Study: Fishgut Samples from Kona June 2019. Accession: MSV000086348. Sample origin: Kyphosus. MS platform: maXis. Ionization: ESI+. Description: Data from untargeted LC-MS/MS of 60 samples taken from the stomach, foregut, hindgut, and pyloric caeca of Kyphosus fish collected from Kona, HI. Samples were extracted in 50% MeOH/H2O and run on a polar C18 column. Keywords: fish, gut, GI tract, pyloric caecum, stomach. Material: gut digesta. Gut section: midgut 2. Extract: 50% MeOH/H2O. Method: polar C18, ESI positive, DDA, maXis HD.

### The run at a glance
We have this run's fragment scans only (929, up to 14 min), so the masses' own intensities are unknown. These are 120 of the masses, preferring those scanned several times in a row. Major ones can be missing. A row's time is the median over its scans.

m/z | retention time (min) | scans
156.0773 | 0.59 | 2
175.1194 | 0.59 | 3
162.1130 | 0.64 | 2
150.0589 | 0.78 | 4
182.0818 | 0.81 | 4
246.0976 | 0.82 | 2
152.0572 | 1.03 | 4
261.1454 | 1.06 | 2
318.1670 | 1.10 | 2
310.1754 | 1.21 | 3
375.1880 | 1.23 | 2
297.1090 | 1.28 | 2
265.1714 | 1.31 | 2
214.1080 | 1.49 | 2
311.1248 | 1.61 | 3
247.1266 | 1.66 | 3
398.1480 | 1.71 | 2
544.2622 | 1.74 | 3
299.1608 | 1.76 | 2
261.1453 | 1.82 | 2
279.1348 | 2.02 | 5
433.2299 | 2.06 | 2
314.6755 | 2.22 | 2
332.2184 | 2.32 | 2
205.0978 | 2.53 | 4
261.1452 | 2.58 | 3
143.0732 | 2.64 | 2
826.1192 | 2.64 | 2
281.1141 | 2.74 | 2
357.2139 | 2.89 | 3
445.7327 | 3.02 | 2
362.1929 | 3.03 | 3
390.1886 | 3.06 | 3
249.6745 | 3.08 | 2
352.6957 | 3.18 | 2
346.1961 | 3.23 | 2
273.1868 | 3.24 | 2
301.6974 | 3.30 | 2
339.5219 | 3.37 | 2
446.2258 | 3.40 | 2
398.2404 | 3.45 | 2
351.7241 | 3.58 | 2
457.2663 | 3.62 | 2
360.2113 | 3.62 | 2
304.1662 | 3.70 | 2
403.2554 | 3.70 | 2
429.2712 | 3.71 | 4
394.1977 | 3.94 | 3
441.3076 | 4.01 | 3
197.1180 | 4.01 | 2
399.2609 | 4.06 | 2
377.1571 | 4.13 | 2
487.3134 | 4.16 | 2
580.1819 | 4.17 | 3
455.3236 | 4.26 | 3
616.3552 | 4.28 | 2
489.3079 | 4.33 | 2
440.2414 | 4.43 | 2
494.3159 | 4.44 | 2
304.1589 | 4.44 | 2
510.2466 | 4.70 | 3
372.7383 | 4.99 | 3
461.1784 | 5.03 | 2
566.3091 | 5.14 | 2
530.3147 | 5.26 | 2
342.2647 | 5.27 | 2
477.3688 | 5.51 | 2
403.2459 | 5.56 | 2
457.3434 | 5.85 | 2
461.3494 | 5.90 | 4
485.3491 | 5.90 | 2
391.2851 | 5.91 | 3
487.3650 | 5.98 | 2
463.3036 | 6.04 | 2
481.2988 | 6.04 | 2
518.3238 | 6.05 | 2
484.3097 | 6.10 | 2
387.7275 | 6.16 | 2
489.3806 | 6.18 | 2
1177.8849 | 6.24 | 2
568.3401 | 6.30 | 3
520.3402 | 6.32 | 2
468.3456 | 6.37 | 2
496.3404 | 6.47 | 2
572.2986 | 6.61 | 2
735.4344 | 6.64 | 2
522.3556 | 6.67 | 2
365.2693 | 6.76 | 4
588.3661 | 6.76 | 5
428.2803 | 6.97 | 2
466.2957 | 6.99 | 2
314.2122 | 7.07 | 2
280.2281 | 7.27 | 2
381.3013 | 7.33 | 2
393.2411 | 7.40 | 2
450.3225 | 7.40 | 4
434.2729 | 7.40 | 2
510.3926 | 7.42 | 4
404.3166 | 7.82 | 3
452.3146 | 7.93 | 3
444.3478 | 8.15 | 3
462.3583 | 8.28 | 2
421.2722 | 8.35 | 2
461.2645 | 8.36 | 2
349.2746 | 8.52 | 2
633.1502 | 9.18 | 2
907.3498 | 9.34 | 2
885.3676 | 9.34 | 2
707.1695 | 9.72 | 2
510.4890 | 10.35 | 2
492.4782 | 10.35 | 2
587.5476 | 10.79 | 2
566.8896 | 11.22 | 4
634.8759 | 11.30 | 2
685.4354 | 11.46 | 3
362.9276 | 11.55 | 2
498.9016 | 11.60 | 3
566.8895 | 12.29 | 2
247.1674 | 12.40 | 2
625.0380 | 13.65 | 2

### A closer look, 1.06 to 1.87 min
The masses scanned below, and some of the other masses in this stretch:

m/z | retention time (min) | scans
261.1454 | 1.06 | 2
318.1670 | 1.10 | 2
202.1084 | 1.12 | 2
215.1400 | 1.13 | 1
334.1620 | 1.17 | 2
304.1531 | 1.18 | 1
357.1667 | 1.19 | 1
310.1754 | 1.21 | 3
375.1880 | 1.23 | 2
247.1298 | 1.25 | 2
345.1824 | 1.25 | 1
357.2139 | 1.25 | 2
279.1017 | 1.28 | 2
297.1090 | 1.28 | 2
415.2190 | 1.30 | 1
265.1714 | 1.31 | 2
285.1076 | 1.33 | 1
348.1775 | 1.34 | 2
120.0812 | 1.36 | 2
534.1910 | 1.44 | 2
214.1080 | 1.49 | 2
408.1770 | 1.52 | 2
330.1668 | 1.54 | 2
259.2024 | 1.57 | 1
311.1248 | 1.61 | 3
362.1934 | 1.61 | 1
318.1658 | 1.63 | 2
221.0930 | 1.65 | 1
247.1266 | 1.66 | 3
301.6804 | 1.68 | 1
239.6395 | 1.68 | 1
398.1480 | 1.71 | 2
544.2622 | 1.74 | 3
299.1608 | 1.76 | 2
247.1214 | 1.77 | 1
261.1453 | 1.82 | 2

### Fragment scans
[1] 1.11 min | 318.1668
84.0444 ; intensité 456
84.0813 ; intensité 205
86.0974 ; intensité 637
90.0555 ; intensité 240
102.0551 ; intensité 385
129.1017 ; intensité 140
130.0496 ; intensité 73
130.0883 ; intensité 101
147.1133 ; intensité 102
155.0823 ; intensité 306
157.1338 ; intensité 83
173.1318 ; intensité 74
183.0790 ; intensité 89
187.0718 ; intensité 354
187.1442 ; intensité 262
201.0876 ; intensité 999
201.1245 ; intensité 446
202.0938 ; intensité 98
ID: Ion C13H24N3O6+, likely [M+H]+ of C13H23N3O6; structure open. Confidence 0.98.
Fragment ions: 84.0444: C4H6NO+; 84.0813: C5H10N+; 86.0974: C5H12N+; 90.0555: C3H8NO2+; 102.0551: C4H8NO2+; 129.1017: C6H13N2O+; 130.0496: C5H8NO3+; 147.1133: C6H15N2O2+; 155.0823: C7H11N2O2+; 157.1338: C8H17N2O+; 187.0718: C7H11N2O4+; 187.1442: C9H19N2O2+; 201.0876: C8H13N2O4+; 201.1245: C9H17N2O3+

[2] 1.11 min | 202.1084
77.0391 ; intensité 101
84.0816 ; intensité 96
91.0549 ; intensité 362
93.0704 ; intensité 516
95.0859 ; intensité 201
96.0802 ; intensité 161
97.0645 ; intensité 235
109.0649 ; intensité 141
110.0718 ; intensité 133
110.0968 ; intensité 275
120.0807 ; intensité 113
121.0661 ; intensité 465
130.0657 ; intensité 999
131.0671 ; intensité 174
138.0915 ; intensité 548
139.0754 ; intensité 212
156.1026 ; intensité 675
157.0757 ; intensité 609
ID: Ion C9H16NO4+, likely [M+H]+ of C9H15NO4; structure open. Confidence 0.88.
Fragment ions: 77.0391: C6H5+; 84.0816: C5H10N+; 91.0549: C7H7+; 93.0704: C7H9+; 95.0859: C7H11+; 96.0802: C6H10N+; 97.0645: C6H9O+; 109.0649: C7H9O+ loss of C2H7NO3; 110.0968: C7H12N+ loss of C2H4O4; 120.0807: C8H10N+; 121.0661: C8H9O+; 130.0657: C9H8N+; 138.0915: C8H12NO+ loss of CH2O2 + H2O; 139.0754: C8H11O2+ loss of CH5NO2; 156.1026: C8H14NO2+ loss of CH2O2

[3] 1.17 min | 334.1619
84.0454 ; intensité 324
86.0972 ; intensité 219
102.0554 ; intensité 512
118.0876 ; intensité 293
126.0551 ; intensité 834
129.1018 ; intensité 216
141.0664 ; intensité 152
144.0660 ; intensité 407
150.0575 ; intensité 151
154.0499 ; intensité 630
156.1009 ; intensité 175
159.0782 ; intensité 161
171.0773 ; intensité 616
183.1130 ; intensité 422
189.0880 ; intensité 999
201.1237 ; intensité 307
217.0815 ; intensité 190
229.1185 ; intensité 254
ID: [M+H]+ of C13H23N3O7; a weak lead is Ser-Glu-Val, CC(C)C(NC(=O)C(CCC(=O)O)NC(=O)C(N)CO)C(=O)O or something close to it. Confidence 0.56.
Fragment ions: 84.0454: C4H6NO+; 86.0972: C5H12N+; 102.0554: C4H8NO2+; 118.0876: C5H12NO2+; 126.0551: C6H8NO2+; 129.1018: C6H13N2O+; 141.0664: C6H9N2O2+; 144.0660: C6H10NO3+; 154.0499: C7H8NO3+; 171.0773: C7H11N2O3+; 183.1130: C9H15N2O2+; 189.0880: C7H13N2O4+; 201.1237: C9H17N2O3+; 217.0815: C8H13N2O5+; 229.1185: C10H17N2O4+

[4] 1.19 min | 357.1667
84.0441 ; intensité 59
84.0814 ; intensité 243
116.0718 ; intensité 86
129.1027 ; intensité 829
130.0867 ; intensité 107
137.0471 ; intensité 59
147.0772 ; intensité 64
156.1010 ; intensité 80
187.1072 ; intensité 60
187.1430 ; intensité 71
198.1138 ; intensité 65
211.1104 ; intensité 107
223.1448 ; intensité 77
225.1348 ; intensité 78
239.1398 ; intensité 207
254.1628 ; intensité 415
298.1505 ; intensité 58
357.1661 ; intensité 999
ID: Fragments with one fitting formula: 147.0772 C5H11N2O3+, 130.0867 C6H12NO2+, 129.1027 C6H13N2O+, 116.0718 C5H10NO2+, 84.0814 C5H10N+, 84.0441 C4H6NO+. Often a marker: 84.0814 (lysine or pipecolate immonium); isomers are possible.

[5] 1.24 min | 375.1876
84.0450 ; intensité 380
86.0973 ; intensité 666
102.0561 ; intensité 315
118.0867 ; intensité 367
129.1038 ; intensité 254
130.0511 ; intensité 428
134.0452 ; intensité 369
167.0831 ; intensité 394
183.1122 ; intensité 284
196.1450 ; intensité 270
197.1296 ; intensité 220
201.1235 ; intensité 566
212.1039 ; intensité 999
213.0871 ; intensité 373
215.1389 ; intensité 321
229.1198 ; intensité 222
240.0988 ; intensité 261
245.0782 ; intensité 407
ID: Composition C15H27N4O7+; not identified further. This ion alone may not settle the call. Confidence 0.90.
Fragment ions: 84.0450: C4H6NO+; 86.0973: C5H12N+; 102.0561: C4H8NO2+; 118.0867: C5H12NO2+; 130.0511: C5H8NO3+; 134.0452: C4H8NO4+; 196.1450: C10H18N3O+; 197.1296: C10H17N2O2+; 201.1235: C9H17N2O3+; 212.1039: C9H14N3O3+; 213.0871: C9H13N2O4+; 215.1389: C10H19N2O3+; 229.1198: C10H17N2O4+; 240.0988: C10H14N3O4+; 245.0782: C9H13N2O6+

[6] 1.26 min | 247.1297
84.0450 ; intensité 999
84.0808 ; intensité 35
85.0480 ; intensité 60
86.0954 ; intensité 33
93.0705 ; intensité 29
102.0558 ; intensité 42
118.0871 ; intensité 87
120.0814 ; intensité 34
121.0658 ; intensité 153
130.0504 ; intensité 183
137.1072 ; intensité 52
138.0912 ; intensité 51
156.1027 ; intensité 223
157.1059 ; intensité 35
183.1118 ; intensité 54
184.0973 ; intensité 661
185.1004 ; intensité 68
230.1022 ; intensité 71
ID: [M+H]+ of C10H18N2O5; best candidate, uncertain: gamma-glutamylvaline, CC(C)C(NC(=O)CCC(N)C(=O)O)C(=O)O. Confidence 0.53.
Fragment ions: 84.0450: C4H6NO+; 102.0558: C4H8NO2+; 118.0871: C5H12NO2+; 121.0658: C8H9O+; 130.0504: C5H8NO3+; 137.1072: C8H13N2+; 138.0912: C8H12NO+; 156.1027: C8H14NO2+ loss of C2H5NO3; 184.0973: C9H14NO3+ loss of CH5NO2; 230.1022: C10H16NO5+ loss of NH3
Candidates for C10H18N2O5 [M+H]+, with the chance of each: gamma-glutamylvaline, CC(C)C(NC(=O)CCC(N)C(=O)O)C(=O)O: 0.53; 2-amino-5-[[(1S)-1-carboxybutyl]amino]-5-oxopentanoic acid, CCCC(NC(=O)CCC(N)C(=O)O)C(=O)O: 0.04; H-glu-val-oh, CC(C)C(NC(=O)C(N)CCC(=O)O)C(=O)O: 0.03; other: 0.40

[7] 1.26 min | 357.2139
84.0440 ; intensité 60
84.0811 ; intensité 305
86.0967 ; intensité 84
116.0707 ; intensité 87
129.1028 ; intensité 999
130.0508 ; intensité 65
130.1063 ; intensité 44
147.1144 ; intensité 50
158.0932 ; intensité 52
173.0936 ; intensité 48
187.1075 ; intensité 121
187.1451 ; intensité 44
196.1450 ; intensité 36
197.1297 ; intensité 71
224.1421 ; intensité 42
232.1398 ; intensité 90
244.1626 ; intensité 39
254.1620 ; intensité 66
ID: Ion C16H29N4O5+, likely [M+H]+ of C16H28N4O5; structure open. Confidence 0.78.
Fragment ions: 84.0440: C4H6NO+; 84.0811: C5H10N+; 86.0967: C5H12N+; 116.0707: C5H10NO2+; 129.1028: C6H13N2O+; 130.0508: C5H8NO3+; 158.0932: C6H12N3O2+; 173.0936: C7H13N2O3+; 187.1075: C8H15N2O3+; 187.1451: C9H19N2O2+; 197.1297: C10H17N2O2+

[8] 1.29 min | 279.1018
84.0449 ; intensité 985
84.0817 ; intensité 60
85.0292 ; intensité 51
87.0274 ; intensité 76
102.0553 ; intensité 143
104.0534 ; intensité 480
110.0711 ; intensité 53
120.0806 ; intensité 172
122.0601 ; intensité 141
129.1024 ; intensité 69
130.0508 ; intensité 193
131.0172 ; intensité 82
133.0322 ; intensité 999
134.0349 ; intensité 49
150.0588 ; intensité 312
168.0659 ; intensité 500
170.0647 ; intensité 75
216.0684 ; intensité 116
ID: Formula C10H18N2O5S, ion [M+H]+. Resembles gamma-Glutamylmethionine (CSCCC(NC(=O)CCC(N)C(=O)O)C(=O)O) but not peak for peak; possibly an isomer.
Fragment ions: 84.0449: C4H6NO+; 85.0292: C4H5O2+; 87.0274: C4H7S+; 102.0553: C4H8NO2+; 104.0534: C4H10NS+; 122.0601: C7H8NO+; 130.0508: C5H8NO3+; 131.0172: C5H7O2S+; 133.0322: C5H9O2S+; 150.0588: C5H12NO2S+; 168.0659: C8H10NO3+; 170.0647: C8H12NOS+

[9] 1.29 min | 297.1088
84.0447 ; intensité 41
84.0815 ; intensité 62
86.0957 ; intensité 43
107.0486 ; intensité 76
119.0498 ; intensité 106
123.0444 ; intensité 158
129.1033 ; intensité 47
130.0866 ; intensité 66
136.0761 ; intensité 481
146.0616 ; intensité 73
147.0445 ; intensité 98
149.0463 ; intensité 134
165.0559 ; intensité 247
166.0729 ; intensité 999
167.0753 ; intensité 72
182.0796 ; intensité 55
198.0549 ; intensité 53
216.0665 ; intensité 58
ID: Composition C13H17N2O6+; not identified further.

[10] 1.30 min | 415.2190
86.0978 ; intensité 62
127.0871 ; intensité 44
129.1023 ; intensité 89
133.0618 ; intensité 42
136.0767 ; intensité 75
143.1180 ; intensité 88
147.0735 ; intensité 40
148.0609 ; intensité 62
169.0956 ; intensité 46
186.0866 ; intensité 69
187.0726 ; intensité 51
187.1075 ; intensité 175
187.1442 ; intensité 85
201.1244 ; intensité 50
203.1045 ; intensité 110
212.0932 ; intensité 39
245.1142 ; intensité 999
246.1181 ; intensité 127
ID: Ion C18H31N4O7+, likely [M+H]+ of C18H30N4O7; structure open. Confidence 0.95.
Fragment ions: 127.0871: C6H11N2O+; 129.1023: C6H13N2O+; 133.0618: C4H9N2O3+; 136.0767: C8H10NO+; 143.1180: C7H15N2O+; 148.0609: C5H10NO4+; 187.0726: C7H11N2O4+; 187.1075: C8H15N2O3+; 187.1442: C9H19N2O2+; 201.1244: C9H17N2O3+; 245.1142: C10H17N2O5+
Candidates for C18H30N4O7 [M+H]+, with the chance of each: CC(NC(=O)C(N)C(C)C)C(=O)N1CCCC1C(=O)NC(CCC(=O)O)C(=O)O (in silico): 0.15; other: 0.85

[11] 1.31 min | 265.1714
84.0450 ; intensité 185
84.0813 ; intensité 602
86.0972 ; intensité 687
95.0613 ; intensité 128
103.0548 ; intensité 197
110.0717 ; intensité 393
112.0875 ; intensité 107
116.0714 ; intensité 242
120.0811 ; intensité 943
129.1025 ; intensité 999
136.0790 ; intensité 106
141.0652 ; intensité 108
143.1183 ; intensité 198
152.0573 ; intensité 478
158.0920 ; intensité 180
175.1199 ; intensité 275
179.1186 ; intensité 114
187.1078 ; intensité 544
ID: Fragments with one fitting formula: 120.0811 C8H10N+, 116.0714 C5H10NO2+, 103.0548 C8H7+, 95.0613 C5H7N2+, 86.0972 C5H12N+, 84.0813 C5H10N+. Often a marker: 120.0811 (phenylalanine immonium), 86.0972 (leucine or isoleucine immonium), 84.0813 (lysine or pipecolate immonium); isomers are possible.

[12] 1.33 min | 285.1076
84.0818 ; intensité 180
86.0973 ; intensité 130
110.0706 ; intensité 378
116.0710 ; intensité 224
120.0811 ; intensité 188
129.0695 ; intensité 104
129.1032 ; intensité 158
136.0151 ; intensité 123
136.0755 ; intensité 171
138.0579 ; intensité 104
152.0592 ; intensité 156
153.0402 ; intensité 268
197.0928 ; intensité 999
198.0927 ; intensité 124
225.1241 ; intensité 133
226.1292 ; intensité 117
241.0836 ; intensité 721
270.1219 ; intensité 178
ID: Fragments with one fitting formula: 129.1032 C6H13N2O+, 120.0811 C8H10N+, 116.0710 C5H10NO2+, 86.0973 C5H12N+, 84.0818 C5H10N+. Often a marker: 120.0811 (phenylalanine immonium), 84.0818 (lysine or pipecolate immonium); isomers are possible.

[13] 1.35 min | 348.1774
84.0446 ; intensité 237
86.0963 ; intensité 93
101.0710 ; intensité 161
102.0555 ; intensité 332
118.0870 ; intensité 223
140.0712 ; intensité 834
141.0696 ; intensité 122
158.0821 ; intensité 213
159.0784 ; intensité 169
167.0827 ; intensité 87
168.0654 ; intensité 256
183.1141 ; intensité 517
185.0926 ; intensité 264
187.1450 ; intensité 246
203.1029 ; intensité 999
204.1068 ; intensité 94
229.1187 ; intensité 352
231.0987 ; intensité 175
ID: Ion C14H26N3O7+, likely [M+H]+ of C14H25N3O7; structure open. Confidence 0.94.
Fragment ions: 84.0446: C4H6NO+; 86.0963: C5H12N+; 101.0710: C4H9N2O+; 102.0555: C4H8NO2+; 118.0870: C5H12NO2+; 140.0712: C7H10NO2+; 141.0696: C11H9+; 158.0821: C7H12NO3+; 167.0827: C8H11N2O2+; 168.0654: C8H10NO3+; 183.1141: C9H15N2O2+; 185.0926: C8H13N2O3+; 187.1450: C9H19N2O2+; 203.1029: C8H15N2O4+; 229.1187: C10H17N2O4+; 231.0987: C9H15N2O5+
Candidates for C14H25N3O7 [M+H]+, with the chance of each: Thr-Glu-Val, CC(C)C(NC(=O)C(CCC(=O)O)NC(=O)C(N)C(C)O)C(=O)O: 0.46; Val-Glu-Thr, CC(C)C(N)C(=O)NC(CCC(=O)O)C(=O)NC(C(=O)O)C(C)O: 0.04; other: 0.50

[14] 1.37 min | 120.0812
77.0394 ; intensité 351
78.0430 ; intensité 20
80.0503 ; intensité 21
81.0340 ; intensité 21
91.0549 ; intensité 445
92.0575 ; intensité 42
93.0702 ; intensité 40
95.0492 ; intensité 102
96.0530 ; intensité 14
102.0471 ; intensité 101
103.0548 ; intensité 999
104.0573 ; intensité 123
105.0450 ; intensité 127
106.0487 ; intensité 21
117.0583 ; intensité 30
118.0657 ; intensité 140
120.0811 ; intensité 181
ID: Composition C8H10N+; not identified further. Confidence 1.00.
Fragment ions: 77.0394: C6H5+ loss of C2H5N; 91.0549: C7H7+ loss of CH3N; 93.0702: C7H9+ loss of HCN; 102.0471: C8H6+•; 103.0548: C8H7+ loss of NH3; 120.0811: precursor

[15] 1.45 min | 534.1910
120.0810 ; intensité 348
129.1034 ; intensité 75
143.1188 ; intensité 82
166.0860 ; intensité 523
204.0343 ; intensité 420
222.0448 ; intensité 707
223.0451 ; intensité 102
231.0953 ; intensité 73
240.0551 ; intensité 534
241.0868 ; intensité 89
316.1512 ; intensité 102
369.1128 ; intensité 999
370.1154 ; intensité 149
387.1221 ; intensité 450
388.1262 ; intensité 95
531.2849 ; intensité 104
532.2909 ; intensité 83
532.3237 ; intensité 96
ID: Fragments with one fitting formula: 143.1188 C7H15N2O+, 129.1034 C6H13N2O+, 120.0810 C8H10N+. Often a marker: 120.0810 (phenylalanine immonium); isomers are possible.

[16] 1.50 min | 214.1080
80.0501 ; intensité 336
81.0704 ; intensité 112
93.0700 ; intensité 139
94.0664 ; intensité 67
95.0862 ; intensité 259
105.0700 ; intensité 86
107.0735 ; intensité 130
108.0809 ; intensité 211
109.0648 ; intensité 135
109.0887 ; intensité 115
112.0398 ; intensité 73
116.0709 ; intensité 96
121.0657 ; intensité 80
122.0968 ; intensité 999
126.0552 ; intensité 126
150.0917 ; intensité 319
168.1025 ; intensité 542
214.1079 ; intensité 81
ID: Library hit: kainic acid; C10H15NO4; [M+H]+; C=C(C)C1CNC(C(=O)O)C1CC(=O)O.
Fragment ions: 80.0501: C5H6N+; 81.0704: C6H9+; 93.0700: C7H9+; 94.0664: C6H8N+; 95.0862: C7H11+; 105.0700: C8H9+; 108.0809: C7H10N+; 109.0648: C7H9O+; 112.0398: C5H6NO2+; 121.0657: C8H9O+ loss of C2H7NO3; 122.0968: C8H12N+ loss of C2H4O4; 126.0552: C6H8NO2+ loss of C4H8O2; 150.0917: C9H12NO+ loss of CH2O2 + H2O; 168.1025: C9H14NO2+ loss of CH2O2; 214.1079: precursor

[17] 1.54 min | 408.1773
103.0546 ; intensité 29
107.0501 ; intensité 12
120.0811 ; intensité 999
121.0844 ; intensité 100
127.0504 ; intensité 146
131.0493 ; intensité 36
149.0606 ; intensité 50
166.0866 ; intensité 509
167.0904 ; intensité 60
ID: Ion C19H26N3O7+, likely [M+H]+ of C19H25N3O7; structure open. Confidence 0.77.
Fragment ions: 120.0811: C8H10N+; 127.0504: C5H7N2O2+; 149.0606: C9H9O2+; 166.0866: C9H12NO2+

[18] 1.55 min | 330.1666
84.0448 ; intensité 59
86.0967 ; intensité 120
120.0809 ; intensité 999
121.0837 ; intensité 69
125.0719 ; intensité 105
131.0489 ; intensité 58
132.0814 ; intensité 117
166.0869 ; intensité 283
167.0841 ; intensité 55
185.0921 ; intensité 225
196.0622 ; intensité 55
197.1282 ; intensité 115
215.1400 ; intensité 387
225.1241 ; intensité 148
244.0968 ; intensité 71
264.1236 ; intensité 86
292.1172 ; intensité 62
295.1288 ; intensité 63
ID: Tentative composition C14H24N3O6+. This ion alone may not settle the call. Confidence 0.62.
Fragment ions: 84.0448: C4H6NO+; 86.0967: C5H12N+; 120.0809: C8H10N+; 125.0719: C6H9N2O+; 131.0489: C9H7O+; 132.0814: C9H10N+; 166.0869: C9H12NO2+; 185.0921: C8H13N2O3+; 196.0622: C9H10NO4+; 197.1282: C10H17N2O2+; 215.1400: C10H19N2O3+; 225.1241: C11H17N2O3+; 295.1288: C14H19N2O5+ loss of H2O + NH3

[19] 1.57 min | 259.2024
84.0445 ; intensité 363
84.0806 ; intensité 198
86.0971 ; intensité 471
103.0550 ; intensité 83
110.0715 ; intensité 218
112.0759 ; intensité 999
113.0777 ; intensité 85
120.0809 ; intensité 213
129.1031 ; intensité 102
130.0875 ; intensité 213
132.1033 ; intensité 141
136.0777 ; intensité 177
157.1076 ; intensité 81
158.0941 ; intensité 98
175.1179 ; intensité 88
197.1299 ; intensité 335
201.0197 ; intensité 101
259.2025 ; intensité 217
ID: Ion C13H27N2O3+, likely [M+H]+ of C13H26N2O3; structure open. Confidence 0.76.
Fragment ions: 84.0445: C4H6NO+; 84.0806: C5H10N+; 86.0971: C5H12N+; 103.0550: C8H7+; 112.0759: C6H10NO+; 120.0809: C8H10N+; 129.1031: C6H13N2O+; 130.0875: C6H12NO2+; 132.1033: C6H14NO2+; 197.1299: C10H17N2O2+; 259.2025: precursor

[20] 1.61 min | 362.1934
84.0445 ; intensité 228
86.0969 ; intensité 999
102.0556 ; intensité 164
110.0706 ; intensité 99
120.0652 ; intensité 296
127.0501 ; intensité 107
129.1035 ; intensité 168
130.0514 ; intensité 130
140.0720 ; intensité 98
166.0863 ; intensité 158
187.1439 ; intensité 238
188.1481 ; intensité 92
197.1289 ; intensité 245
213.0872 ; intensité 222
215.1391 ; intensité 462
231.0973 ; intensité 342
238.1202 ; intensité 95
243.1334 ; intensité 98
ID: Ion C15H28N3O7+, likely [M+H]+ of C15H27N3O7; structure open. Confidence 0.95.
Fragment ions: 84.0445: C4H6NO+; 86.0969: C5H12N+; 102.0556: C4H8NO2+; 120.0652: C4H10NO3+; 127.0501: C5H7N2O2+; 129.1035: C6H13N2O+; 140.0720: C7H10NO2+; 166.0863: C9H12NO2+; 187.1439: C9H19N2O2+; 197.1289: C10H17N2O2+; 213.0872: C9H13N2O4+; 215.1391: C10H19N2O3+; 231.0973: C9H15N2O5+

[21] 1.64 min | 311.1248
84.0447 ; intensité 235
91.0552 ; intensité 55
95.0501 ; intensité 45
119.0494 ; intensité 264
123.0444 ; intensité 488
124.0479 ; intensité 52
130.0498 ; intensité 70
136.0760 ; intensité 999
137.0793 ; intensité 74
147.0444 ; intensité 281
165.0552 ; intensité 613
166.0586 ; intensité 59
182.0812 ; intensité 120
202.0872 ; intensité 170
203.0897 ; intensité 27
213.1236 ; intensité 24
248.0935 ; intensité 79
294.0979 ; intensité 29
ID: C14H18N2O6, seen as [M+H]+. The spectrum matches Glutamyltyrosine, c1cc(CC(NC(=O)CCC(N)C(=O)O)C(=O)O)ccc1O (MSI level 2).
Fragment ions: 84.0447: C4H6NO+; 91.0552: C7H7+ benzyl/tropylium; 95.0501: C6H7O+; 119.0494: C8H7O+; 123.0444: C7H7O2+; 130.0498: C5H8NO3+; 136.0760: C8H10NO+ tyrosine immonium; 147.0444: C9H7O2+; 165.0552: C9H9O3+; 182.0812: C9H12NO3+; 202.0872: C12H12NO2+; 248.0935: C13H14NO4+ loss of CH5NO2; 294.0979: C14H16NO6+ loss of NH3

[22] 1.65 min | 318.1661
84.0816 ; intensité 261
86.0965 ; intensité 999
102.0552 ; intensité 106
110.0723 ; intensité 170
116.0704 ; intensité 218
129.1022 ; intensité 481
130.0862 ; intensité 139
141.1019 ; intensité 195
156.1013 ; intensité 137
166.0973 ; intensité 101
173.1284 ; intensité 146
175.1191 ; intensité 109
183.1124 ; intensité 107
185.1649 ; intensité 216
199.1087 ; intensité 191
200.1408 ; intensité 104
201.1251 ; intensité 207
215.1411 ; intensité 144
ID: Ion C13H24N3O6+, likely [M+H]+ of C13H23N3O6; structure open. Confidence 0.92.
Fragment ions: 84.0816: C5H10N+; 86.0965: C5H12N+; 102.0552: C4H8NO2+; 110.0723: C5H8N3+; 116.0704: C5H10NO2+; 129.1022: C6H13N2O+; 130.0862: C6H12NO2+; 141.1019: C7H13N2O+; 166.0973: C8H12N3O+; 173.1284: C8H17N2O2+; 185.1649: C10H21N2O+; 199.1087: C9H15N2O3+; 200.1408: C9H18N3O2+; 201.1251: C9H17N2O3+

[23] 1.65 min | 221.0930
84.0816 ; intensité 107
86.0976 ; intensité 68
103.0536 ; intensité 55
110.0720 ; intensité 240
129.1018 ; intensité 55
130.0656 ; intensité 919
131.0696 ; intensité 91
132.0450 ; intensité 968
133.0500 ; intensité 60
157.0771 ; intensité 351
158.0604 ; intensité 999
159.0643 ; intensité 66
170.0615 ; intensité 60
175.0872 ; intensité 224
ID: Ion C11H13N2O3+, likely [M+H]+ of C11H12N2O3; structure open. Confidence 0.97.
Fragment ions: 84.0816: C5H10N+; 103.0536: C8H7+; 130.0656: C9H8N+ loss of C2H5NO3; 132.0450: C8H6NO+ loss of C3H7NO2; 157.0771: C10H9N2+ loss of CH2O2 + H2O; 158.0604: C10H8NO+ loss of CH5NO2; 175.0872: C10H11N2O+ loss of CH2O2
Candidates for C11H12N2O3 [M+H]+, with the chance of each: Oxindolylalanine, NC(CC1C(=O)Nc2ccccc21)C(=O)O: 0.21; 2-amino-3-(3-hydroxyindol-3-yl)propanoic acid, NC(CC1(O)C=Nc2ccccc21)C(=O)O: 0.05; 2-(3-amino-2-oxo-3,4-dihydro-1H-quinolin-4-yl)acetic acid, NC1C(=O)Nc2ccccc2C1CC(=O)O: 0.04; NC1CC2(O)C(O)c3ccccc3N2C1=O (in silico): 0.03; other: 0.67

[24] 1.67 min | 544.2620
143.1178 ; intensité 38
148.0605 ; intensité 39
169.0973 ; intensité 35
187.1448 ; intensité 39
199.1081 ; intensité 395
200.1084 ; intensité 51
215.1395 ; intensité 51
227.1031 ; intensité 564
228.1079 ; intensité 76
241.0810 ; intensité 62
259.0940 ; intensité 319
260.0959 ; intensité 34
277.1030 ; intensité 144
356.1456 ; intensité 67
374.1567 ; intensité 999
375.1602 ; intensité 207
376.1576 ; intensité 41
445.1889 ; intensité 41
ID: [M+H]+ of C23H37N5O10; a weak lead is CC(NC(=O)C(N)C(C)C)C(=O)N1CCCC1C(=O)NC(CCC(=O)O)C(=O)NC(CCC(=O)O)C(=O)O or something close to it. Confidence 0.61.
Fragment ions: 199.1081: C9H15N2O3+; 200.1084: C13H14NO+; 215.1395: C10H19N2O3+; 227.1031: C10H15N2O4+; 259.0940: C10H15N2O6+; 356.1456: C15H22N3O7+; 374.1567: C15H24N3O8+

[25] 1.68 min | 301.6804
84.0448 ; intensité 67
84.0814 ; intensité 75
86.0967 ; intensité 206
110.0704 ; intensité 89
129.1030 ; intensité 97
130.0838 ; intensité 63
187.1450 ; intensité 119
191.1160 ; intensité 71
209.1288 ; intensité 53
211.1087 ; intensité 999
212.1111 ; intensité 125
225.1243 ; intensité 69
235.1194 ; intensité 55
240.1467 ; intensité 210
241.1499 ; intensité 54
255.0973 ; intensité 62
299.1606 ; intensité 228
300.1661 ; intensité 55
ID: Fragments with one fitting formula: 86.0967 C5H12N+, 84.0814 C5H10N+, 84.0448 C4H6NO+. Often a marker: 86.0967 (leucine or isoleucine immonium); isomers are possible.

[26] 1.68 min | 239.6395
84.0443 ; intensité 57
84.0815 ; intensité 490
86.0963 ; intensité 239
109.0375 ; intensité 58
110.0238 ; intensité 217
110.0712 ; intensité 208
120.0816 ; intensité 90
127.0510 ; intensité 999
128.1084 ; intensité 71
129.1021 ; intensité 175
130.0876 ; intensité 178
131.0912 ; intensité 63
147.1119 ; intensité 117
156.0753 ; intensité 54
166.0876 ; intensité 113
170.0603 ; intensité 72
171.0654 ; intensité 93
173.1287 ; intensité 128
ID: Not annotated.

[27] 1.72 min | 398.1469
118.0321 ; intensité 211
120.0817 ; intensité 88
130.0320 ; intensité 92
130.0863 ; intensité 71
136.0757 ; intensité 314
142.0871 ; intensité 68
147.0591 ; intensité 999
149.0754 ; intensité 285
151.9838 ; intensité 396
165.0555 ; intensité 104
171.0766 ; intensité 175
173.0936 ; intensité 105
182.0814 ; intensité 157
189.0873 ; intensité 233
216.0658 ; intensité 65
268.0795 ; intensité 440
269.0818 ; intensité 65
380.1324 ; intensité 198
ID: Fragments with one fitting formula: 171.0766 C7H11N2O3+, 142.0871 C7H12NO2+, 120.0817 C8H10N+.

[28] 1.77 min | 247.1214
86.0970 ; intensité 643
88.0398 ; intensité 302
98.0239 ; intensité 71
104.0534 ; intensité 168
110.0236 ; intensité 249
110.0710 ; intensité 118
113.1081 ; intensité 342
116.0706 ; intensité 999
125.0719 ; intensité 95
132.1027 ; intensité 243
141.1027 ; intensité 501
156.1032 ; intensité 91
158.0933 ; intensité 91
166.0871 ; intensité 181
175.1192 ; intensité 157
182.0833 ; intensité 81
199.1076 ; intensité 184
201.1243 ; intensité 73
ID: Fragments with one fitting formula: 156.1032 C8H14NO2+, 132.1027 C6H14NO2+, 125.0719 C6H9N2O+, 116.0706 C5H10NO2+, 113.1081 C6H13N2+, 110.0710 C5H8N3+, 98.0239 C4H4NO2+, 88.0398 C3H6NO2+, 86.0970 C5H12N+. Often a marker: 86.0970 (leucine or isoleucine immonium); isomers are possible.

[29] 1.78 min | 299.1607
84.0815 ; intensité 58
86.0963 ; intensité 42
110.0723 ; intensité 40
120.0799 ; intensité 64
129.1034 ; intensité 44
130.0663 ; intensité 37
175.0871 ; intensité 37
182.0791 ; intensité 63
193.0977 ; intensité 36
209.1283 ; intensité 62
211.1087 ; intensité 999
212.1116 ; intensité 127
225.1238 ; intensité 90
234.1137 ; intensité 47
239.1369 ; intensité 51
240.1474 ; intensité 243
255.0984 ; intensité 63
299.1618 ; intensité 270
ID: Tentative composition C14H23N2O5+. Confidence 0.77.
Fragment ions: 84.0815: C5H10N+; 86.0963: C5H12N+; 129.1034: C6H13N2O+; 209.1283: C11H17N2O2+ loss of C3H6O3; 211.1087: C10H15N2O3+ loss of C4H8O2; 225.1238: C11H17N2O3+ loss of C3H6O2; 234.1137: C13H16NO3+; 240.1474: C12H20N2O3+•; 255.0984: C11H15N2O5+ loss of C3H8; 299.1618: precursor

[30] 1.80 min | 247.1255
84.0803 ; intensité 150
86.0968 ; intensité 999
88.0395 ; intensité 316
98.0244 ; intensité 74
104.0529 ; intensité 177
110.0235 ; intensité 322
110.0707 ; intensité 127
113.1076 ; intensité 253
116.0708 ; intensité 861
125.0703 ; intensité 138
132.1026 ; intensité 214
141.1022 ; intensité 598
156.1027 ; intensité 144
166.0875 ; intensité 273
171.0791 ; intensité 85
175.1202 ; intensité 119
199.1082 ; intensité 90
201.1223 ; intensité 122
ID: Fragments with one fitting formula: 132.1026 C6H14NO2+, 86.0968 C5H12N+, 84.0803 C5H10N+. Often a marker: 86.0968 (leucine or isoleucine immonium), 84.0803 (lysine or pipecolate immonium); isomers are possible.

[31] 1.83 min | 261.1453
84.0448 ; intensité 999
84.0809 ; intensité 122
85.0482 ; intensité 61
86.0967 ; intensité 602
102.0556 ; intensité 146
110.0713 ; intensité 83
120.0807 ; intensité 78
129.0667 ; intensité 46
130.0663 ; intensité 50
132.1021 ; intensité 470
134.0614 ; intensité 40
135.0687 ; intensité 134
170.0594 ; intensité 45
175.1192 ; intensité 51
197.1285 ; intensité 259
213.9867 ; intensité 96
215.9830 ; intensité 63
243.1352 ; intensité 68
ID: Ion C11H21N2O5+, likely [M+H]+ of C11H20N2O5; structure open. Confidence 0.97. Class: Carboxylic acids and derivatives.
Fragment ions: 84.0448: C4H6NO+; 84.0809: C5H10N+; 86.0967: C5H12N+; 102.0556: C4H8NO2+; 120.0807: C8H10N+; 129.0667: C5H9N2O2+; 130.0663: C9H8N+; 132.1021: C6H14NO2+; 135.0687: C8H9NO+•; 197.1285: C10H17N2O2+ loss of CH2O2 + H2O; 243.1352: C11H19N2O4+ loss of H2O
Candidates for C11H20N2O5 [M+H]+, with the chance of each: Glu-Leu, CC(C)CC(NC(=O)C(N)CCC(=O)O)C(=O)O: 0.50; glutamylisoleucine, CCC(C)C(NC(=O)C(N)CCC(=O)O)C(=O)O: 0.04; other: 0.46

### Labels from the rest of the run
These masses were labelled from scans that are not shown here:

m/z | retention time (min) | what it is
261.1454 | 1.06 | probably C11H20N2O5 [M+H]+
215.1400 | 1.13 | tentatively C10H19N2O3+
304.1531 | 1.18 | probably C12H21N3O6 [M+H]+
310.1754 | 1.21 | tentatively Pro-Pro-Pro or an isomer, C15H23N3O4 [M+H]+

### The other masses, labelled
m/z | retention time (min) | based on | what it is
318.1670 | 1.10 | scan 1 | probably C13H23N3O6 [M+H]+
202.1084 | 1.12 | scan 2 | probably C9H15NO4 [M+H]+
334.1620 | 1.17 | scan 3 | tentatively Ser-Glu-Val or an isomer, C13H23N3O7 [M+H]+
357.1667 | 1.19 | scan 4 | unlabelled
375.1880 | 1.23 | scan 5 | probably C15H27N4O7+
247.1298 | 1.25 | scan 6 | tentatively gamma-glutamylvaline, C10H18N2O5 [M+H]+
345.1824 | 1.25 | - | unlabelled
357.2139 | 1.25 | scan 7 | probably C16H28N4O5 [M+H]+
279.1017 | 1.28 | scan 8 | tentatively gamma-Glutamylmethionine or an isomer, C10H18N2O5S [M+H]+
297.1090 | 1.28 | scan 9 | probably C13H17N2O6+
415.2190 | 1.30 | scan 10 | probably C18H30N4O7 [M+H]+
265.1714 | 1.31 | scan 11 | unlabelled
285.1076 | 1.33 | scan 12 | unlabelled
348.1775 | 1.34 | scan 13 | probably C14H25N3O7 [M+H]+
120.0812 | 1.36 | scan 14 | C8H10N+
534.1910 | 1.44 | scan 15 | unlabelled
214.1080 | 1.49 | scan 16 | putatively kainic acid, C10H15NO4 [M+H]+
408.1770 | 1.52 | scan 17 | probably C19H25N3O7 [M+H]+
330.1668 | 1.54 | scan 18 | tentatively C14H24N3O6+
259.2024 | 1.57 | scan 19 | probably C13H26N2O3 [M+H]+
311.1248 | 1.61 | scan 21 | putatively Glutamyltyrosine, C14H18N2O6 [M+H]+
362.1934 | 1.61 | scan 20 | probably C15H27N3O7 [M+H]+
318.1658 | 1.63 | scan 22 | probably C13H23N3O6 [M+H]+
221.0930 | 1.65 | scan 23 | probably C11H12N2O3 [M+H]+
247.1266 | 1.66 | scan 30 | unlabelled
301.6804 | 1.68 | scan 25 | unlabelled
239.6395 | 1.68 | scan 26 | unlabelled
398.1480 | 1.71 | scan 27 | unlabelled
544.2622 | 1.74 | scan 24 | tentatively CC(NC(=O)C(N)C(C)C)C(=O)N1CCCC1C(=O)NC(CCC(=O)O)C(=O)NC(CCC(=O)O)C(=O)O or an isomer, C23H37N5O10 [M+H]+
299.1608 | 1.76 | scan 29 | tentatively C14H23N2O5+
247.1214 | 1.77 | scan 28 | unlabelled
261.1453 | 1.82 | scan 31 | probably C11H20N2O5 [M+H]+